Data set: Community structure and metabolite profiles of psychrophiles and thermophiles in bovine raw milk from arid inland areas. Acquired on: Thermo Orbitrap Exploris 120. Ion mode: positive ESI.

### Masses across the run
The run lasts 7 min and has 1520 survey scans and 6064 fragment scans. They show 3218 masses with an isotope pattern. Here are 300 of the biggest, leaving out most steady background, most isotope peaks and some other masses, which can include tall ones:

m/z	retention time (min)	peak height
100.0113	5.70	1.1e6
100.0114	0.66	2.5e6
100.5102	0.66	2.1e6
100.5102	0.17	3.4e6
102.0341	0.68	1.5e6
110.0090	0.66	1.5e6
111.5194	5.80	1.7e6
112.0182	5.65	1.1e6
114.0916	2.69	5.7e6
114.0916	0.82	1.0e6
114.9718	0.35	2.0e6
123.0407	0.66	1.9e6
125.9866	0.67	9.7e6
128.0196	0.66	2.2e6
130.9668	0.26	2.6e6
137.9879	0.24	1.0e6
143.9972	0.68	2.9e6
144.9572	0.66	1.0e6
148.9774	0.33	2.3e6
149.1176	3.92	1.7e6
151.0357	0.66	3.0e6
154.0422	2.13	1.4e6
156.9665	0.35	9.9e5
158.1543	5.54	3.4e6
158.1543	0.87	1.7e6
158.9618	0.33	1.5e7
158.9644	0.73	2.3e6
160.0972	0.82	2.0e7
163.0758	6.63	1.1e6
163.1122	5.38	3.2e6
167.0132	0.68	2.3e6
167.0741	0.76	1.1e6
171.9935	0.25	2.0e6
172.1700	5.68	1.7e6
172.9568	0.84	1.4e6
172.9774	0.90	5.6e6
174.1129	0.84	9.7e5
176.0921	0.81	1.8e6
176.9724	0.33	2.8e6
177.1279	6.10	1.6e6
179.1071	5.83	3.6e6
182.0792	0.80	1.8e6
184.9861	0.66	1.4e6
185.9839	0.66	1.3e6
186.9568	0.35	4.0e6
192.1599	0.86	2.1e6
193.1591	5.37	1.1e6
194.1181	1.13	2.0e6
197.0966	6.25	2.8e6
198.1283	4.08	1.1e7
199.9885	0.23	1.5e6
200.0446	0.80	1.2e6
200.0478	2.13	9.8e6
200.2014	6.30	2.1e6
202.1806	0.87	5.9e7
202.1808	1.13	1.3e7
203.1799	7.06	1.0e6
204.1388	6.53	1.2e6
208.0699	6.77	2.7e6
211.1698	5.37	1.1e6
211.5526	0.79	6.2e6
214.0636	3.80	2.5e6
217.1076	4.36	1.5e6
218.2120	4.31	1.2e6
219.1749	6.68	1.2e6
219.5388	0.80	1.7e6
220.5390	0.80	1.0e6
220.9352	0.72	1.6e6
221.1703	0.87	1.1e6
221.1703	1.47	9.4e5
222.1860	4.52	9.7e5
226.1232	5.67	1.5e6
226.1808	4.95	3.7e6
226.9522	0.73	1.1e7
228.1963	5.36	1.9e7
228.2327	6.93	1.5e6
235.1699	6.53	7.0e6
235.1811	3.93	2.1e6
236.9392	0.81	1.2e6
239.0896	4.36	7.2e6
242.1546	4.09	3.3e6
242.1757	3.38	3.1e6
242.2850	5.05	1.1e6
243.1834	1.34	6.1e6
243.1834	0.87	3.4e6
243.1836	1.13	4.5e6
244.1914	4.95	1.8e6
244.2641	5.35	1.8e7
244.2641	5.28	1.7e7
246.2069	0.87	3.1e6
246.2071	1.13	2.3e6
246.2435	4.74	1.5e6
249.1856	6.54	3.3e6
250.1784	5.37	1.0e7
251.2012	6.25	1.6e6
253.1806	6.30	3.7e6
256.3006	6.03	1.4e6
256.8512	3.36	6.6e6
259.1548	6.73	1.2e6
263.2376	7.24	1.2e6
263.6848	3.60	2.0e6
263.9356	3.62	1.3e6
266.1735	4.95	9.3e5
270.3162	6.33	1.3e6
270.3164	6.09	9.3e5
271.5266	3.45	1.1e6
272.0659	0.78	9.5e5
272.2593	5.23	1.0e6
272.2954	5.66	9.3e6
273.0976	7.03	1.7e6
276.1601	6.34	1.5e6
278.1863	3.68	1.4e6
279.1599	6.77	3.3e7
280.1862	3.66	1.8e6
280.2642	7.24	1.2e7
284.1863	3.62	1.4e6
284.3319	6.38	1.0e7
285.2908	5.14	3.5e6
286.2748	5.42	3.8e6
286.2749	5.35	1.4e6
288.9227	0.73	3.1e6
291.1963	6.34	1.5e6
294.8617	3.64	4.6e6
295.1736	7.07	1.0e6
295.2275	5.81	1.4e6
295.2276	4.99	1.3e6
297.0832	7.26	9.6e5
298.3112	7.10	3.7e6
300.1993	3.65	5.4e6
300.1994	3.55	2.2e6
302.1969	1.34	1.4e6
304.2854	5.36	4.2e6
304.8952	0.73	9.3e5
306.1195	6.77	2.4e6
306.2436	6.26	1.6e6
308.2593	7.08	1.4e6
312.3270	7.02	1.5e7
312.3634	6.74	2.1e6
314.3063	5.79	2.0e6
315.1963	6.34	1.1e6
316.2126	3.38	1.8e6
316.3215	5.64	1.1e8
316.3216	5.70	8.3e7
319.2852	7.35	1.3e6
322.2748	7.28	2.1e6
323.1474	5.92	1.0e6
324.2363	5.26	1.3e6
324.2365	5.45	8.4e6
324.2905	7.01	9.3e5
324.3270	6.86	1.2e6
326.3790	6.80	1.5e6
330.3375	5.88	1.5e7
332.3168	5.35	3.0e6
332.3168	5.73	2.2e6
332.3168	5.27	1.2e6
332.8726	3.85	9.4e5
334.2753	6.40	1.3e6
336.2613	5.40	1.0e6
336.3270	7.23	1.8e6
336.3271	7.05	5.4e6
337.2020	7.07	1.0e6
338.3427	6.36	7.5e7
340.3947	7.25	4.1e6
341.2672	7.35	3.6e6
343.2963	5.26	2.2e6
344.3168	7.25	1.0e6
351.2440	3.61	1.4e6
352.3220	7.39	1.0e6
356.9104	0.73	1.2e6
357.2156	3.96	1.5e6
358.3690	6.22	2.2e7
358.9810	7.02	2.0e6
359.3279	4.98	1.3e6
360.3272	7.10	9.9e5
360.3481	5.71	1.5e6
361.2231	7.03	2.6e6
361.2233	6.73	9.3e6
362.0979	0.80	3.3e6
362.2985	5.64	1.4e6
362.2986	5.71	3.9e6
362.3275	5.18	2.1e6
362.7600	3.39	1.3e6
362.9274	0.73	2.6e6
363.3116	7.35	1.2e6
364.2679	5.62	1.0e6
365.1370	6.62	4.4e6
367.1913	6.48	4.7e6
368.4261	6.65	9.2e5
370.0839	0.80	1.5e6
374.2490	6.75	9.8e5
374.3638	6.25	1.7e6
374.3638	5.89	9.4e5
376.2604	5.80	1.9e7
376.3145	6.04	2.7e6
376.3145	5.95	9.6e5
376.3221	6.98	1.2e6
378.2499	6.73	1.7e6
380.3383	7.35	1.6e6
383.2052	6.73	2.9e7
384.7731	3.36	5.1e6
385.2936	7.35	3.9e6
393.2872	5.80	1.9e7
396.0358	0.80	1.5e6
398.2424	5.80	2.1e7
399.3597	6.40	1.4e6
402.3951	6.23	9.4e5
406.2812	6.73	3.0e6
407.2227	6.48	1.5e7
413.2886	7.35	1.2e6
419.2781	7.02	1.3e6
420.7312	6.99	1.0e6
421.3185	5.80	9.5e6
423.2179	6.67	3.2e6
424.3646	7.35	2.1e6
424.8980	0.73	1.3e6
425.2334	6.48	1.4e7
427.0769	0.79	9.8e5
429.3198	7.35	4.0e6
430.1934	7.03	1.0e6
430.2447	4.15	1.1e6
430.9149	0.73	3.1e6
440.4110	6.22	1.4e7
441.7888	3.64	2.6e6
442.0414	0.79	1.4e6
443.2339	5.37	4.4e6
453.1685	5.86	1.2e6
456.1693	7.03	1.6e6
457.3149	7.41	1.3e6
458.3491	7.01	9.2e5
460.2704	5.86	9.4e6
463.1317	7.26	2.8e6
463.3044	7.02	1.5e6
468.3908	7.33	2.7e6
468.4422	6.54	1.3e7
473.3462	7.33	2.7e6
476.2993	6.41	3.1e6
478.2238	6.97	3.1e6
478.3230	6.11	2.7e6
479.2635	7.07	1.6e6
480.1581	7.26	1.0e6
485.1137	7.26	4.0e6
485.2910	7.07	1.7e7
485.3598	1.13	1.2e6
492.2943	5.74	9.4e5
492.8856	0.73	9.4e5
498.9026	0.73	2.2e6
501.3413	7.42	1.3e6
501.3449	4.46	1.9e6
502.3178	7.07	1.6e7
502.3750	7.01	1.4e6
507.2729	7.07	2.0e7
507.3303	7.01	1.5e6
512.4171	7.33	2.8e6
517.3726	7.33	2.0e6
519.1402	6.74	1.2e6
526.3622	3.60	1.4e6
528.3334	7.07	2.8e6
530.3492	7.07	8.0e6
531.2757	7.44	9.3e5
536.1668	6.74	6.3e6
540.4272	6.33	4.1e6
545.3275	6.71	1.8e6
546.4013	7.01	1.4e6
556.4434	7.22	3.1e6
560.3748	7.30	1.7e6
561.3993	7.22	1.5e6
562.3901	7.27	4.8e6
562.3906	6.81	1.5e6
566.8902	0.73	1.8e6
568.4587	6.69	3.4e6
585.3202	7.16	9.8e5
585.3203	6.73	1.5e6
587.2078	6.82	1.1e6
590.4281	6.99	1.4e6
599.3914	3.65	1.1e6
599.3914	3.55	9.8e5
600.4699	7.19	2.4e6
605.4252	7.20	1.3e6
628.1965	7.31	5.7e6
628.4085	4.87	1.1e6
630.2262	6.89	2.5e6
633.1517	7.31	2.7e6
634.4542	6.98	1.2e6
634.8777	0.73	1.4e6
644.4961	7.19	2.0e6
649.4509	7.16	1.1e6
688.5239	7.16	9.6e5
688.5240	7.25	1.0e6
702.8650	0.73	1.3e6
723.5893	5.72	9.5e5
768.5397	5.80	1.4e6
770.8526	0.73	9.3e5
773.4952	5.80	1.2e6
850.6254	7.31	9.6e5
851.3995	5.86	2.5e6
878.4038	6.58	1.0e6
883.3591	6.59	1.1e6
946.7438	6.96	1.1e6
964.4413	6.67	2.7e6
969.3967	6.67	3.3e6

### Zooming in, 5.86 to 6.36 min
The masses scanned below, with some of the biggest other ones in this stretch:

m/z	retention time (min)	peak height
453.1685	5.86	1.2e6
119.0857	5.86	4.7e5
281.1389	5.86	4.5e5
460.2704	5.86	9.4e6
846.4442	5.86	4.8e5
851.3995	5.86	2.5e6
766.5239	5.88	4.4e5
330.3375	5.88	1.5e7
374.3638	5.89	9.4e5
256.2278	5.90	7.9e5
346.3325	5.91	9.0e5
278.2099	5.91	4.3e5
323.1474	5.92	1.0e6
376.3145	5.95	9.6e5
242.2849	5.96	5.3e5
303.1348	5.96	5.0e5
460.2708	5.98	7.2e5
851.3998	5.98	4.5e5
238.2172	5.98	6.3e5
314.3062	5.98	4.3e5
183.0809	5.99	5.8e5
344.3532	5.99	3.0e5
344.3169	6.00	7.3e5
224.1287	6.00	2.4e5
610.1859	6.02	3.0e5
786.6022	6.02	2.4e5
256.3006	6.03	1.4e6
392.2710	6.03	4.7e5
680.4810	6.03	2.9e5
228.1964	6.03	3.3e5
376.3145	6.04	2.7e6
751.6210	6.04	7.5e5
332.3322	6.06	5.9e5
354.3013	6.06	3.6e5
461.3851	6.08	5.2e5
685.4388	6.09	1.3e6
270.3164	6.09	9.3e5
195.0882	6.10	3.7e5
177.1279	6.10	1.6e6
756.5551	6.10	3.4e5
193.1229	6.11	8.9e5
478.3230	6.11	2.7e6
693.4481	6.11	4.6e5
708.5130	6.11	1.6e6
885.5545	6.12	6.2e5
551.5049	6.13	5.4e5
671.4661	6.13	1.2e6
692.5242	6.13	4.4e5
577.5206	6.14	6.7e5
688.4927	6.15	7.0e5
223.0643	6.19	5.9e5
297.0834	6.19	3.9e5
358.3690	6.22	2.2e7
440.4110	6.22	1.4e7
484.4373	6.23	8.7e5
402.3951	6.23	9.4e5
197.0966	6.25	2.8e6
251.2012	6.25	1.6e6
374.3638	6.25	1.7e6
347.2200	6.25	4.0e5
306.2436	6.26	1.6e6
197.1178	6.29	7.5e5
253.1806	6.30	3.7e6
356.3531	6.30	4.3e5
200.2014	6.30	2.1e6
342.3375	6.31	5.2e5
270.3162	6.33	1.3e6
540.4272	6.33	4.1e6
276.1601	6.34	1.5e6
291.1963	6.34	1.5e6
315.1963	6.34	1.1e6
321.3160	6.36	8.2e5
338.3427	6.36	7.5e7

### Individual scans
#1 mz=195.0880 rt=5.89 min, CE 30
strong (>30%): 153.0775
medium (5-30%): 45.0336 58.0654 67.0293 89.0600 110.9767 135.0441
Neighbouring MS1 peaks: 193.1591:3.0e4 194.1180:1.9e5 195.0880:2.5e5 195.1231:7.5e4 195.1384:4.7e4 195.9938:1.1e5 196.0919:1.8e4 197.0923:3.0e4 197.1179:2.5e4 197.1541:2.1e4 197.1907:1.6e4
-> Ion formula probably C8H11N4O2+. Confidence 0.87.
Annotated peaks: 45.0336 C2H5O+ | 58.0654 C3H8N+ | 67.0293 C3H3N2+ | 153.0775 C6H9N4O+ loss of C2H2O

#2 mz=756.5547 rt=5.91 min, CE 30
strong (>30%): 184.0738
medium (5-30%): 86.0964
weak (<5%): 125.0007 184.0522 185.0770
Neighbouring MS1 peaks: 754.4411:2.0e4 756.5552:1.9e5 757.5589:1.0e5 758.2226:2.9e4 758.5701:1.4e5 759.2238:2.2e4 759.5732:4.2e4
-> phosphatidylcholine; PC 34:3; C42H78NO8P; [M+H]+.
Annotated peaks: 86.0964 C5H12N+ | 184.0738 C5H15NO4P+

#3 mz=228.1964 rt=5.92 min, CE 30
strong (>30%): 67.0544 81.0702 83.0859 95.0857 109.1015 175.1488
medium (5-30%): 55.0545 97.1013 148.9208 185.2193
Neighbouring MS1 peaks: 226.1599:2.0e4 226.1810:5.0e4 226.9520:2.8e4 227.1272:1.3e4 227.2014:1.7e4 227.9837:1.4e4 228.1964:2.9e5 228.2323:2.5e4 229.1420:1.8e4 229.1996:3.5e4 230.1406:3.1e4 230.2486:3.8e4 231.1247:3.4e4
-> Ion formula C13H26NO2+; adduct and structure open. Confidence 1.00.
Annotated peaks: 55.0545 C4H7+ | 67.0544 C5H7+ | 81.0702 C6H9+ | 83.0859 C6H11+ | 95.0857 C7H11+ | 97.1013 C7H13+ | 109.1015 C8H13+ | 175.1488 C13H19+ loss of 2 H2O + NH3

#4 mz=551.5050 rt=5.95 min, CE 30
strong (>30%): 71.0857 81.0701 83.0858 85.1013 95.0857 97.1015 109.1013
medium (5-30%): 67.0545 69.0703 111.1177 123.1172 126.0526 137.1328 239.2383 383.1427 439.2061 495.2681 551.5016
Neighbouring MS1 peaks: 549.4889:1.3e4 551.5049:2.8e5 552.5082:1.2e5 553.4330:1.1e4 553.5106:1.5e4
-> Ion formula C35H67O4+; adduct and structure open. Confidence 1.00. Likely class: Glycerolipids.
Annotated peaks: 67.0545 C5H7+ | 69.0703 C5H9+ | 71.0857 C5H11+ | 81.0701 C6H9+ | 83.0858 C6H11+ | 85.1013 C6H13+ | 95.0857 C7H11+ | 97.1015 C7H13+ | 109.1013 C8H13+ | 111.1177 C8H15+ | 123.1172 C9H15+ | 137.1328 C10H17+ | 239.2383 C16H31O+ | 551.5016 C35H67O4+ (precursor)

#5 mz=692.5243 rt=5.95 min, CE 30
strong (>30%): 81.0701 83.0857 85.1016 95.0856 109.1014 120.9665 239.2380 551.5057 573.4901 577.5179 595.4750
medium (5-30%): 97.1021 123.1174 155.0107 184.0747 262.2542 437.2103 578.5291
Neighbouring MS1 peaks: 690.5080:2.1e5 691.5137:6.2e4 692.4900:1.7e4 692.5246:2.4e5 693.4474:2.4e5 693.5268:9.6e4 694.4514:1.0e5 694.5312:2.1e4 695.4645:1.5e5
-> Ion formula C37H75NO8P+; adduct and structure open. Confidence 0.99. Likely class: Glycerophospholipids.
Annotated peaks: 81.0701 C6H9+ | 83.0857 C6H11+ | 85.1016 C6H13+ | 95.0856 C7H11+ | 97.1021 C7H13+ | 109.1014 C8H13+ | 123.1174 C9H15+ | 155.0107 C3H8O5P+ | 184.0747 C5H15NO4P+ | 239.2380 C16H31O+ | 262.2542 C18H32N+ | 551.5057 C35H67O4+ | 578.5291 C33H73NO4P+ | 595.4750 C35H66NO4P+•

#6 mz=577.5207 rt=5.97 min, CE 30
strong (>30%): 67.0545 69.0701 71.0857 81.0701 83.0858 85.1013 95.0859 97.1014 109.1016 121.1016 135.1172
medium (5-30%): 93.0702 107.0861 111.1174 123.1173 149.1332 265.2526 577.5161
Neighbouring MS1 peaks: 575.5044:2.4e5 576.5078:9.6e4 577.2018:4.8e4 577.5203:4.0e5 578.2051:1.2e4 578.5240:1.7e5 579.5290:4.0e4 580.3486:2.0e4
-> Ion formula C37H69O4+; adduct and structure open. Confidence 1.00. Likely class: Glycerolipids.
Annotated peaks: 67.0545 C5H7+ | 69.0701 C5H9+ | 71.0857 C5H11+ | 81.0701 C6H9+ | 83.0858 C6H11+ | 85.1013 C6H13+ | 93.0702 C7H9+ | 95.0859 C7H11+ | 97.1014 C7H13+ | 107.0861 C8H11+ | 109.1016 C8H13+ | 111.1174 C8H15+ | 121.1016 C9H13+ | 123.1173 C9H15+ | 135.1172 C10H15+ | 149.1332 C11H17+ | 265.2526 C18H33O+ | 577.5161 C37H69O4+ (precursor)

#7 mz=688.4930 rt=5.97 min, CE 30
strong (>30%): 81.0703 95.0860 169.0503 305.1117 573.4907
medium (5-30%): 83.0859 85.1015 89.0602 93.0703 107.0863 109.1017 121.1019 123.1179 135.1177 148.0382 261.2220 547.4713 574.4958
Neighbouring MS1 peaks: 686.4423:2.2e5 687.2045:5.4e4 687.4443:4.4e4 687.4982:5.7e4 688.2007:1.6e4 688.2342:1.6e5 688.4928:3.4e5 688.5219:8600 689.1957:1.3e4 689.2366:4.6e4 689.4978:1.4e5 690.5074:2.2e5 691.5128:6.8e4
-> Ion formula C37H71NO8P+; adduct and structure open. Confidence 0.97. Likely class: Glycerophospholipids.
Annotated peaks: 81.0703 C6H9+ | 83.0859 C6H11+ | 85.1015 C6H13+ | 93.0703 C7H9+ | 95.0860 C7H11+ | 107.0863 C8H11+ | 109.1017 C8H13+ | 121.1019 C9H13+ | 123.1179 C9H15+ | 135.1177 C10H15+ | 169.0503 C8H9O4+ | 261.2220 C18H29O+

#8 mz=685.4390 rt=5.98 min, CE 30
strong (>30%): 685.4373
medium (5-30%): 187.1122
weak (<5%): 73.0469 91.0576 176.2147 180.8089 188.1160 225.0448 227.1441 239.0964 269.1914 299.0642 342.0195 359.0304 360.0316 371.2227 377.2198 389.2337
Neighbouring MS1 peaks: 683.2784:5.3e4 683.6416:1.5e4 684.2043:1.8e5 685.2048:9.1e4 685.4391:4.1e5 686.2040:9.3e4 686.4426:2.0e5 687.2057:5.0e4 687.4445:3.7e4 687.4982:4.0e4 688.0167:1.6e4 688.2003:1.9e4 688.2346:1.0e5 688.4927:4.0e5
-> Likely siloxane background ion. A better scan would help confirm this. Confidence 0.93.

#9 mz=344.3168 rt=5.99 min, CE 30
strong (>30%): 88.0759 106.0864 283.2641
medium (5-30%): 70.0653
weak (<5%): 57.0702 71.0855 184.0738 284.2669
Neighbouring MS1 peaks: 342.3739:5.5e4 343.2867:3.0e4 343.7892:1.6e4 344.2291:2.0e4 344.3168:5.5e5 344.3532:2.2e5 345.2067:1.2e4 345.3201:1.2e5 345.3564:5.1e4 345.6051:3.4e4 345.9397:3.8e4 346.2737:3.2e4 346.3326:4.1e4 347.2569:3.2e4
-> [M+H]+ of C20H41NO3; a weak lead is N,N-bis(2-hydroxyethyl)hexadecanamide, CCCCCCCCCCCCCCCC(=O)N(CCO)CCO or something close to it. Confidence 0.66. Likely class: Fatty Acyls.
Annotated peaks: 70.0653 C4H8N+ | 88.0759 C4H10NO+ | 106.0864 C4H12NO2+ | 283.2641 C18H35O2+ loss of C2H7NO

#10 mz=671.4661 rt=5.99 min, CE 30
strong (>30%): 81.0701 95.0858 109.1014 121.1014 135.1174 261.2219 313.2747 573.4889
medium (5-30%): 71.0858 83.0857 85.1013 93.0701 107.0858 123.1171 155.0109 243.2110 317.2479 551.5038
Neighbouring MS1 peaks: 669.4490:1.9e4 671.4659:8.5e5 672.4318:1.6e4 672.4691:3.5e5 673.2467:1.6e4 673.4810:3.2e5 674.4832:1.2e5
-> Ion C37H68O8P+, likely [M+H]+ of C37H67O8P; structure open. Confidence 0.99. Likely class: Glycerophospholipids.
Annotated peaks: 71.0858 C5H11+ | 81.0701 C6H9+ | 83.0857 C6H11+ | 85.1013 C6H13+ | 93.0701 C7H9+ | 95.0858 C7H11+ | 107.0858 C8H11+ | 109.1014 C8H13+ | 121.1014 C9H13+ | 123.1171 C9H15+ | 135.1174 C10H15+ | 155.0109 C3H8O5P+ | 243.2110 C18H27+ | 261.2219 C18H29O+ | 313.2747 C19H37O3+ | 317.2479 C21H33O2+ | 551.5038 C35H67O4+ | 573.4889 C37H65O4+ loss of H3PO4

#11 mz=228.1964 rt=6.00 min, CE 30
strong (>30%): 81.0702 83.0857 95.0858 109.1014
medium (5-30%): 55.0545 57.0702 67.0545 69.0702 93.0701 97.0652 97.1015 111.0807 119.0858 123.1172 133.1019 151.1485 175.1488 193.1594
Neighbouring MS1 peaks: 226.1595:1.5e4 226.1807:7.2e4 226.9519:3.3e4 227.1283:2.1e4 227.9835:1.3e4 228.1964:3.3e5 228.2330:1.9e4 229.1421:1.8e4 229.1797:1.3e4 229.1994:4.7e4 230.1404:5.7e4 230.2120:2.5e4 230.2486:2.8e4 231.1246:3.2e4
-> Ion formula C13H26NO2+; adduct and structure open. Confidence 1.00. Likely class: Fatty Acyls.
Annotated peaks: 55.0545 C4H7+ | 57.0702 C4H9+ | 67.0545 C5H7+ | 69.0702 C5H9+ | 81.0702 C6H9+ | 83.0857 C6H11+ | 93.0701 C7H9+ | 95.0858 C7H11+ | 97.0652 C6H9O+ | 97.1015 C7H13+ | 109.1014 C8H13+ | 111.0807 C7H11O+ | 119.0858 C9H11+ | 123.1172 C9H15+ | 133.1019 C10H13+ | 151.1485 C11H19+ loss of C2H7NO2 | 175.1488 C13H19+ loss of 2 H2O + NH3 | 193.1594 C13H21O+ loss of H2O + NH3

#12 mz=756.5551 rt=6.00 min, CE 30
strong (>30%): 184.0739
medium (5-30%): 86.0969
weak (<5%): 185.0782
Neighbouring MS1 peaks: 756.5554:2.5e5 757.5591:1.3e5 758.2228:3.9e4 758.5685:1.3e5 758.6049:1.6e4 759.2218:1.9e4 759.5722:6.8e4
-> Fragments are those of a phosphatidylcholine. Mass fits PC 34:3, C42H78NO8P, as [M+H]+.
Annotated peaks: 86.0969 C5H12N+ | 184.0739 C5H15NO4P+

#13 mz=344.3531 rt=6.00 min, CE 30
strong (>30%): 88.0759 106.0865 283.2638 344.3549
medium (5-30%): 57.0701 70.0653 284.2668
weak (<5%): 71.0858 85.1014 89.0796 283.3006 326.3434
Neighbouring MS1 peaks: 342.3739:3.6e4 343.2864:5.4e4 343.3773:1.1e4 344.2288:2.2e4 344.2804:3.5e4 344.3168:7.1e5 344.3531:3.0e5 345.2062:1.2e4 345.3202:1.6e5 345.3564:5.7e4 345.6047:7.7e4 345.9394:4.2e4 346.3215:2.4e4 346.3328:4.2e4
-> Ion formula C21H46NO2+; adduct and structure open. Confidence 1.00.
Annotated peaks: 57.0701 C4H9+ | 344.3549 C21H46NO2+ (precursor)

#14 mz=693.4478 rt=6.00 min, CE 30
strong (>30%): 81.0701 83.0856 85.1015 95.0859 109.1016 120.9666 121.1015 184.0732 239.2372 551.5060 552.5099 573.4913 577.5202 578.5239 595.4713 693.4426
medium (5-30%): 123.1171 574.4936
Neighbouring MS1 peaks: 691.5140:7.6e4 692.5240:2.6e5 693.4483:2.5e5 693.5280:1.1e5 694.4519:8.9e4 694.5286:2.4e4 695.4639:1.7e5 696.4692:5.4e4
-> Losses from the precursor: H3PO4 to 595.4713. Small ions: 123.1171 C9H15+, 121.1015 C9H13+, 109.1016 C8H13+, 95.0859 C7H11+, 85.1015 C6H13+, 83.0856 C6H11+, 81.0701 C6H9+.

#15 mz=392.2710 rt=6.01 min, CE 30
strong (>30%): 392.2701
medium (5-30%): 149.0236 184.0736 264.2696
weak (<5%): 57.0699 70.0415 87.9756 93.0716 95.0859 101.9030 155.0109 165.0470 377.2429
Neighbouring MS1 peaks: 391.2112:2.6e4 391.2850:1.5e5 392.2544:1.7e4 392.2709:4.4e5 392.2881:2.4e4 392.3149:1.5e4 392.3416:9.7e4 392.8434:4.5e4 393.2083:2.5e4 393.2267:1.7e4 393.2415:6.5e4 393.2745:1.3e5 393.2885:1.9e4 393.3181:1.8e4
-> Small ions: 95.0859 C7H11+, 57.0699 C4H9+.

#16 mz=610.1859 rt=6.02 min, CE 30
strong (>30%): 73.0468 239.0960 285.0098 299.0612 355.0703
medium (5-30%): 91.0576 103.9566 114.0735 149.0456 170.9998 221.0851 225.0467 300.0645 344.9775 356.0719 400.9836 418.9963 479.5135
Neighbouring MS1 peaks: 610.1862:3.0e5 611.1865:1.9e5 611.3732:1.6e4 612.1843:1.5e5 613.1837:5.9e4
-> Likely siloxane background ion. Confidence 0.95.

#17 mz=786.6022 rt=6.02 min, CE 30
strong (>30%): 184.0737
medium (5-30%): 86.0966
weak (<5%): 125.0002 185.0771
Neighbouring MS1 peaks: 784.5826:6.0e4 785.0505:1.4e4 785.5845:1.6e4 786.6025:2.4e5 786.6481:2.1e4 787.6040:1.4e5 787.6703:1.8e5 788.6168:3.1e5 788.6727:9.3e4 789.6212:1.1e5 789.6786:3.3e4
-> [M+H]+ of PC 36:2, C44H84NO8P (rule-based lipid annotation).
Annotated peaks: 86.0966 C5H12N+ | 184.0737 C5H15NO4P+

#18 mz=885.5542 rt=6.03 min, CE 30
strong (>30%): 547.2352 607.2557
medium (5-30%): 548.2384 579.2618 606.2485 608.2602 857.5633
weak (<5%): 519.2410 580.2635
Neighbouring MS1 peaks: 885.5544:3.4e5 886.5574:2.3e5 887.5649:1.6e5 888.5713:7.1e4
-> Ion C55H73N4O6+, likely [M+H]+ of C55H72N4O6; structure open. Confidence 0.89. Likely class: Tetrapyrroles and derivatives.
Annotated peaks: 547.2352 C33H31N4O4+ | 579.2618 C34H35N4O5+ | 606.2485 C35H34N4O6+• | 607.2557 C35H35N4O6+

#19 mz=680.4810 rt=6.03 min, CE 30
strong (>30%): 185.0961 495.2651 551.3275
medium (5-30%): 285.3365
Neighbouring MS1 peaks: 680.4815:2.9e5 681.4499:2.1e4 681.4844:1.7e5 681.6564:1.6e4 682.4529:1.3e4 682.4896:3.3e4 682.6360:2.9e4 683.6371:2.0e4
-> Ion formula probably C42H67NO4P+. A better scan would help confirm this.

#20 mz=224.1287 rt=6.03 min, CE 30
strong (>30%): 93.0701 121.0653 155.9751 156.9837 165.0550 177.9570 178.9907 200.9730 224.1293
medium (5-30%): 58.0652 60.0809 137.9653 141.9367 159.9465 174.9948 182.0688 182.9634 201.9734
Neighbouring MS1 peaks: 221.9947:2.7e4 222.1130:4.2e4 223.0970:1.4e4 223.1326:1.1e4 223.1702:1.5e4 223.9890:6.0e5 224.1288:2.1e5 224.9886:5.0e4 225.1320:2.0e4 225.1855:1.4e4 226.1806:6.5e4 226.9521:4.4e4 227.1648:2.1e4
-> Ion formula probably C12H18NO3+. Some main peaks are unassigned, so the spectrum may be mixed. The spectrum may be mixed.

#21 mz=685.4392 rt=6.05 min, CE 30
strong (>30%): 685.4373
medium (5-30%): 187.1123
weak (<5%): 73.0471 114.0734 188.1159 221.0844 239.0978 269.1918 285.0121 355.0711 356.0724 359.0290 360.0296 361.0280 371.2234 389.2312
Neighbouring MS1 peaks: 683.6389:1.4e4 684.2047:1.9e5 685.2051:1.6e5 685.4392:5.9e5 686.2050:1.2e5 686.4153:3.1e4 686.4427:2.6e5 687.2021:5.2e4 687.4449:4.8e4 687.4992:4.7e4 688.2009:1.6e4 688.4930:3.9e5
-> Likely siloxane background ion. A better scan would help confirm this. Confidence 0.93.

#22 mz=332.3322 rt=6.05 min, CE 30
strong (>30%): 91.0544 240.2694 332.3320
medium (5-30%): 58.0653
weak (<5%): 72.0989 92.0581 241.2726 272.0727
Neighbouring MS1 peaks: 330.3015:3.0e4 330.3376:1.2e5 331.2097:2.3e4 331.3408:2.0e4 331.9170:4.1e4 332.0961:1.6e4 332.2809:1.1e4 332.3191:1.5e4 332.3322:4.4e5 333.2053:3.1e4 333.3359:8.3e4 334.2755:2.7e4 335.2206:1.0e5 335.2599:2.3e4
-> Ion formula C23H42N+; adduct and structure open. Confidence 1.00. Likely class: Benzene and substituted derivatives.
Annotated peaks: 58.0653 C3H8N+ | 91.0544 C7H7+ | 240.2694 C16H34N+ loss of C7H8 | 332.3320 C23H42N+ (precursor)

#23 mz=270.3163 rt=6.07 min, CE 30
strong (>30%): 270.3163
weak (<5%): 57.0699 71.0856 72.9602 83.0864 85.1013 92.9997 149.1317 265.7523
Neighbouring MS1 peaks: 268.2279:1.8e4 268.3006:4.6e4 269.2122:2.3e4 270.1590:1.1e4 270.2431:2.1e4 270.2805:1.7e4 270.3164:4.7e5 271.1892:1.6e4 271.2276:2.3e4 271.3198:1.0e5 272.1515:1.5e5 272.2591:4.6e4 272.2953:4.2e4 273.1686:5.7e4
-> Ion formula C18H40N+; adduct and structure open. Confidence 1.00. Likely class: Organonitrogen compounds.
Annotated peaks: 57.0699 C4H9+ | 71.0856 C5H11+ | 83.0864 C6H11+ | 85.1013 C6H13+ | 270.3163 C18H40N+ (precursor)

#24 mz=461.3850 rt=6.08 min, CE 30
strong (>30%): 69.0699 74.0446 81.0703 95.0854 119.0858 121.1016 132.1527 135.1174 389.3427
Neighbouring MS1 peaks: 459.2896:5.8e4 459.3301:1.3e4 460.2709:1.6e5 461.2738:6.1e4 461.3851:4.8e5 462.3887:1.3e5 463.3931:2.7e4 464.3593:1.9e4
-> Ion formula probably C26H53O6+. Confidence 0.68.
Annotated peaks: 69.0699 C5H9+ | 81.0703 C6H9+ | 95.0854 C7H11+ | 119.0858 C9H11+ | 121.1016 C9H13+ | 135.1174 C10H15+ | 389.3427 C26H45O2+

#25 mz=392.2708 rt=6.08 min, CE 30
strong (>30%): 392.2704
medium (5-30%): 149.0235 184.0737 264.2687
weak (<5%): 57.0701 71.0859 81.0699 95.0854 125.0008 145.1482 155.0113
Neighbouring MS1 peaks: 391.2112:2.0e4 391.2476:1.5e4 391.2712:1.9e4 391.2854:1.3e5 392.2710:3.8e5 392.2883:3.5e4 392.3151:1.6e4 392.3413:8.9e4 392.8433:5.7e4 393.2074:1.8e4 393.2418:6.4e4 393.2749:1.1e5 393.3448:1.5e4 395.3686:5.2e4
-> Small ions: 95.0854 C7H11+, 81.0699 C6H9+, 71.0859 C5H11+, 57.0701 C4H9+.

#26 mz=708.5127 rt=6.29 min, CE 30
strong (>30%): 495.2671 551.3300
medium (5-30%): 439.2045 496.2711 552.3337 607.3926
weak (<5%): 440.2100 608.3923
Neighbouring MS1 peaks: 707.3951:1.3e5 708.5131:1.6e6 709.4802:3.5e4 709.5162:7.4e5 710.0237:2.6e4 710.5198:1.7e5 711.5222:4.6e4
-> Candidate ion formulas, none certain: C44H71NO4P+, score 0.16.

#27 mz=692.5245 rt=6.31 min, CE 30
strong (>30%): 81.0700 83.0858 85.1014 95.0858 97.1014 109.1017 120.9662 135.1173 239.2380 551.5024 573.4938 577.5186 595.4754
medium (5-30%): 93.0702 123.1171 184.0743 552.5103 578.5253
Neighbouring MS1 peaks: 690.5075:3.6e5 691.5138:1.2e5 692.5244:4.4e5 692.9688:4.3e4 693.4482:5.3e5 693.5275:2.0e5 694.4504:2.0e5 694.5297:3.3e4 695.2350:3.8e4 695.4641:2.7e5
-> Ion formula C37H75NO8P+; adduct and structure open. Confidence 0.99. Likely class: Glycerophospholipids.
Annotated peaks: 81.0700 C6H9+ | 83.0858 C6H11+ | 85.1014 C6H13+ | 93.0702 C7H9+ | 95.0858 C7H11+ | 97.1014 C7H13+ | 109.1017 C8H13+ | 123.1171 C9H15+ | 135.1173 C10H15+ | 184.0743 C5H15NO4P+ | 239.2380 C16H31O+ | 595.4754 C35H66NO4P+•

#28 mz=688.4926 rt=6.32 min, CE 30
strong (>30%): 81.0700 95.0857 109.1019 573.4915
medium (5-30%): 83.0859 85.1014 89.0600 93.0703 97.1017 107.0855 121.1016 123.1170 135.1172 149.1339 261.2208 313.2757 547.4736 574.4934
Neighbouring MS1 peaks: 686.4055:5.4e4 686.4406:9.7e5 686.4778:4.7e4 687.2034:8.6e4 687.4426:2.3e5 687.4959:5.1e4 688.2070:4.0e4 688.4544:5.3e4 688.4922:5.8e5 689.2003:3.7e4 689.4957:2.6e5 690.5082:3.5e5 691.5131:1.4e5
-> Ion formula C37H71NO8P+; adduct and structure open. Confidence 0.97. Likely class: Glycerophospholipids.
Annotated peaks: 81.0700 C6H9+ | 83.0859 C6H11+ | 85.1014 C6H13+ | 93.0703 C7H9+ | 95.0857 C7H11+ | 97.1017 C7H13+ | 107.0855 C8H11+ | 109.1019 C8H13+ | 121.1016 C9H13+ | 123.1170 C9H15+ | 135.1172 C10H15+ | 547.4736 C35H63O4+

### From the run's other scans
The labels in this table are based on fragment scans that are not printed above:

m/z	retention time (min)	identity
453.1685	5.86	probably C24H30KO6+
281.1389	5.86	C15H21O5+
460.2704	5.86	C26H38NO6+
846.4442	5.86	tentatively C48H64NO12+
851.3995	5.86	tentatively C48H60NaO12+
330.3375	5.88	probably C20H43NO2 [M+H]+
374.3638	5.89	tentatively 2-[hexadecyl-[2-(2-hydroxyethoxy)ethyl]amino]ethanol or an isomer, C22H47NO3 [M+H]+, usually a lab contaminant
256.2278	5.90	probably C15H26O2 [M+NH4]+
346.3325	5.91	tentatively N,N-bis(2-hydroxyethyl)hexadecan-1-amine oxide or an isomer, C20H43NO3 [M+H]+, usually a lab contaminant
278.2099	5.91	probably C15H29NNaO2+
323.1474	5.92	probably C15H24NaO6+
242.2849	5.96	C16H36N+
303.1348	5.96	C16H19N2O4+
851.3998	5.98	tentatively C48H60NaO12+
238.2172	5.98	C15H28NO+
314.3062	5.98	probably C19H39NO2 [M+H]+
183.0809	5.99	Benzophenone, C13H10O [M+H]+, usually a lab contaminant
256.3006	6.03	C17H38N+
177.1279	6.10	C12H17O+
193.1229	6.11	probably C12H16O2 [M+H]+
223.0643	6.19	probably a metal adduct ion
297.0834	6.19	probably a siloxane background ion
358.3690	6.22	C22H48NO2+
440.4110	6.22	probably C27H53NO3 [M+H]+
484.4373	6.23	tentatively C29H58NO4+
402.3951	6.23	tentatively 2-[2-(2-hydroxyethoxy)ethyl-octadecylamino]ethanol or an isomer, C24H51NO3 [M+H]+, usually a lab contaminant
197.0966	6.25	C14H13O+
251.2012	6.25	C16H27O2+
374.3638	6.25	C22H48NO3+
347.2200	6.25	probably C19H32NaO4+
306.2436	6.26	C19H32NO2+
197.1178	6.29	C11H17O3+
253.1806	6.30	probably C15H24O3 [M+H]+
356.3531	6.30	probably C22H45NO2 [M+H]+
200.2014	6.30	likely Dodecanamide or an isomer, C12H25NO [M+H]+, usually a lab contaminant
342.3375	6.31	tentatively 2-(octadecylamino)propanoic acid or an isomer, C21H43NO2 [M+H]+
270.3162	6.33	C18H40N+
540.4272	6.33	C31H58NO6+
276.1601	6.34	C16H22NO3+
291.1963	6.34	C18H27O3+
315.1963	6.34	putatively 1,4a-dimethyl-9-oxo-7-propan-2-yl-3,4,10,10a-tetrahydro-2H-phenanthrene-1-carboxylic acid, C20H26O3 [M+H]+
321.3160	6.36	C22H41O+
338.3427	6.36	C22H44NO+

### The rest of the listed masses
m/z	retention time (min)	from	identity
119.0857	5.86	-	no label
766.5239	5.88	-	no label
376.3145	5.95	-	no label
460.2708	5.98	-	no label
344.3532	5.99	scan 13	C21H46NO2+
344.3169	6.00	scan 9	tentatively N,N-bis(2-hydroxyethyl)hexadecanamide or an isomer, C20H41NO3 [M+H]+, usually a lab contaminant
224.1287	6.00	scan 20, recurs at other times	tentatively C12H18NO3+ (the spectrum may be mixed) (perhaps background, or a peak's tail)
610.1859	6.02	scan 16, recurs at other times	probably a siloxane background ion (perhaps background, or a peak's tail)
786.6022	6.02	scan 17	PC 36:2, C44H84NO8P [M+H]+
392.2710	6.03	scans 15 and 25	no label
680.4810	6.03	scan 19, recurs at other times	tentatively C42H67NO4P+ (perhaps background, or a peak's tail)
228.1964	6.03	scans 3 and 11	C13H26NO2+
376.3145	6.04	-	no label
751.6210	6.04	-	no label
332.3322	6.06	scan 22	C23H42N+
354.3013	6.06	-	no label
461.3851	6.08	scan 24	tentatively C26H53O6+
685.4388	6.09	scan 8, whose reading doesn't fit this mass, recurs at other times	no label (perhaps background, or a peak's tail)
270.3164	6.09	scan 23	C18H40N+
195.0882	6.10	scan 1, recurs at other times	tentatively C8H11N4O2+ (perhaps background, or a peak's tail)
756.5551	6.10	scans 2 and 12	PC 34:3, C42H78NO8P [M+H]+
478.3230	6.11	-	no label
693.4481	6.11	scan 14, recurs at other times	no label (perhaps background, or a peak's tail)
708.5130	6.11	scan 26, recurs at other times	no label (perhaps background, or a peak's tail)
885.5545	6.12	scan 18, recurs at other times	probably C55H72N4O6 [M+H]+ (perhaps background, or a peak's tail)
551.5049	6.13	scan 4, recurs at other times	C35H67O4+ (perhaps background, or a peak's tail)
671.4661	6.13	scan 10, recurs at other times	probably C37H67O8P [M+H]+ (perhaps background, or a peak's tail)
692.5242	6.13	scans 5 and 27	C37H75NO8P+
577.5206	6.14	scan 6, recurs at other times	C37H69O4+ (perhaps background, or a peak's tail)
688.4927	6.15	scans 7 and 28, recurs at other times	C37H71NO8P+ (perhaps background, or a peak's tail)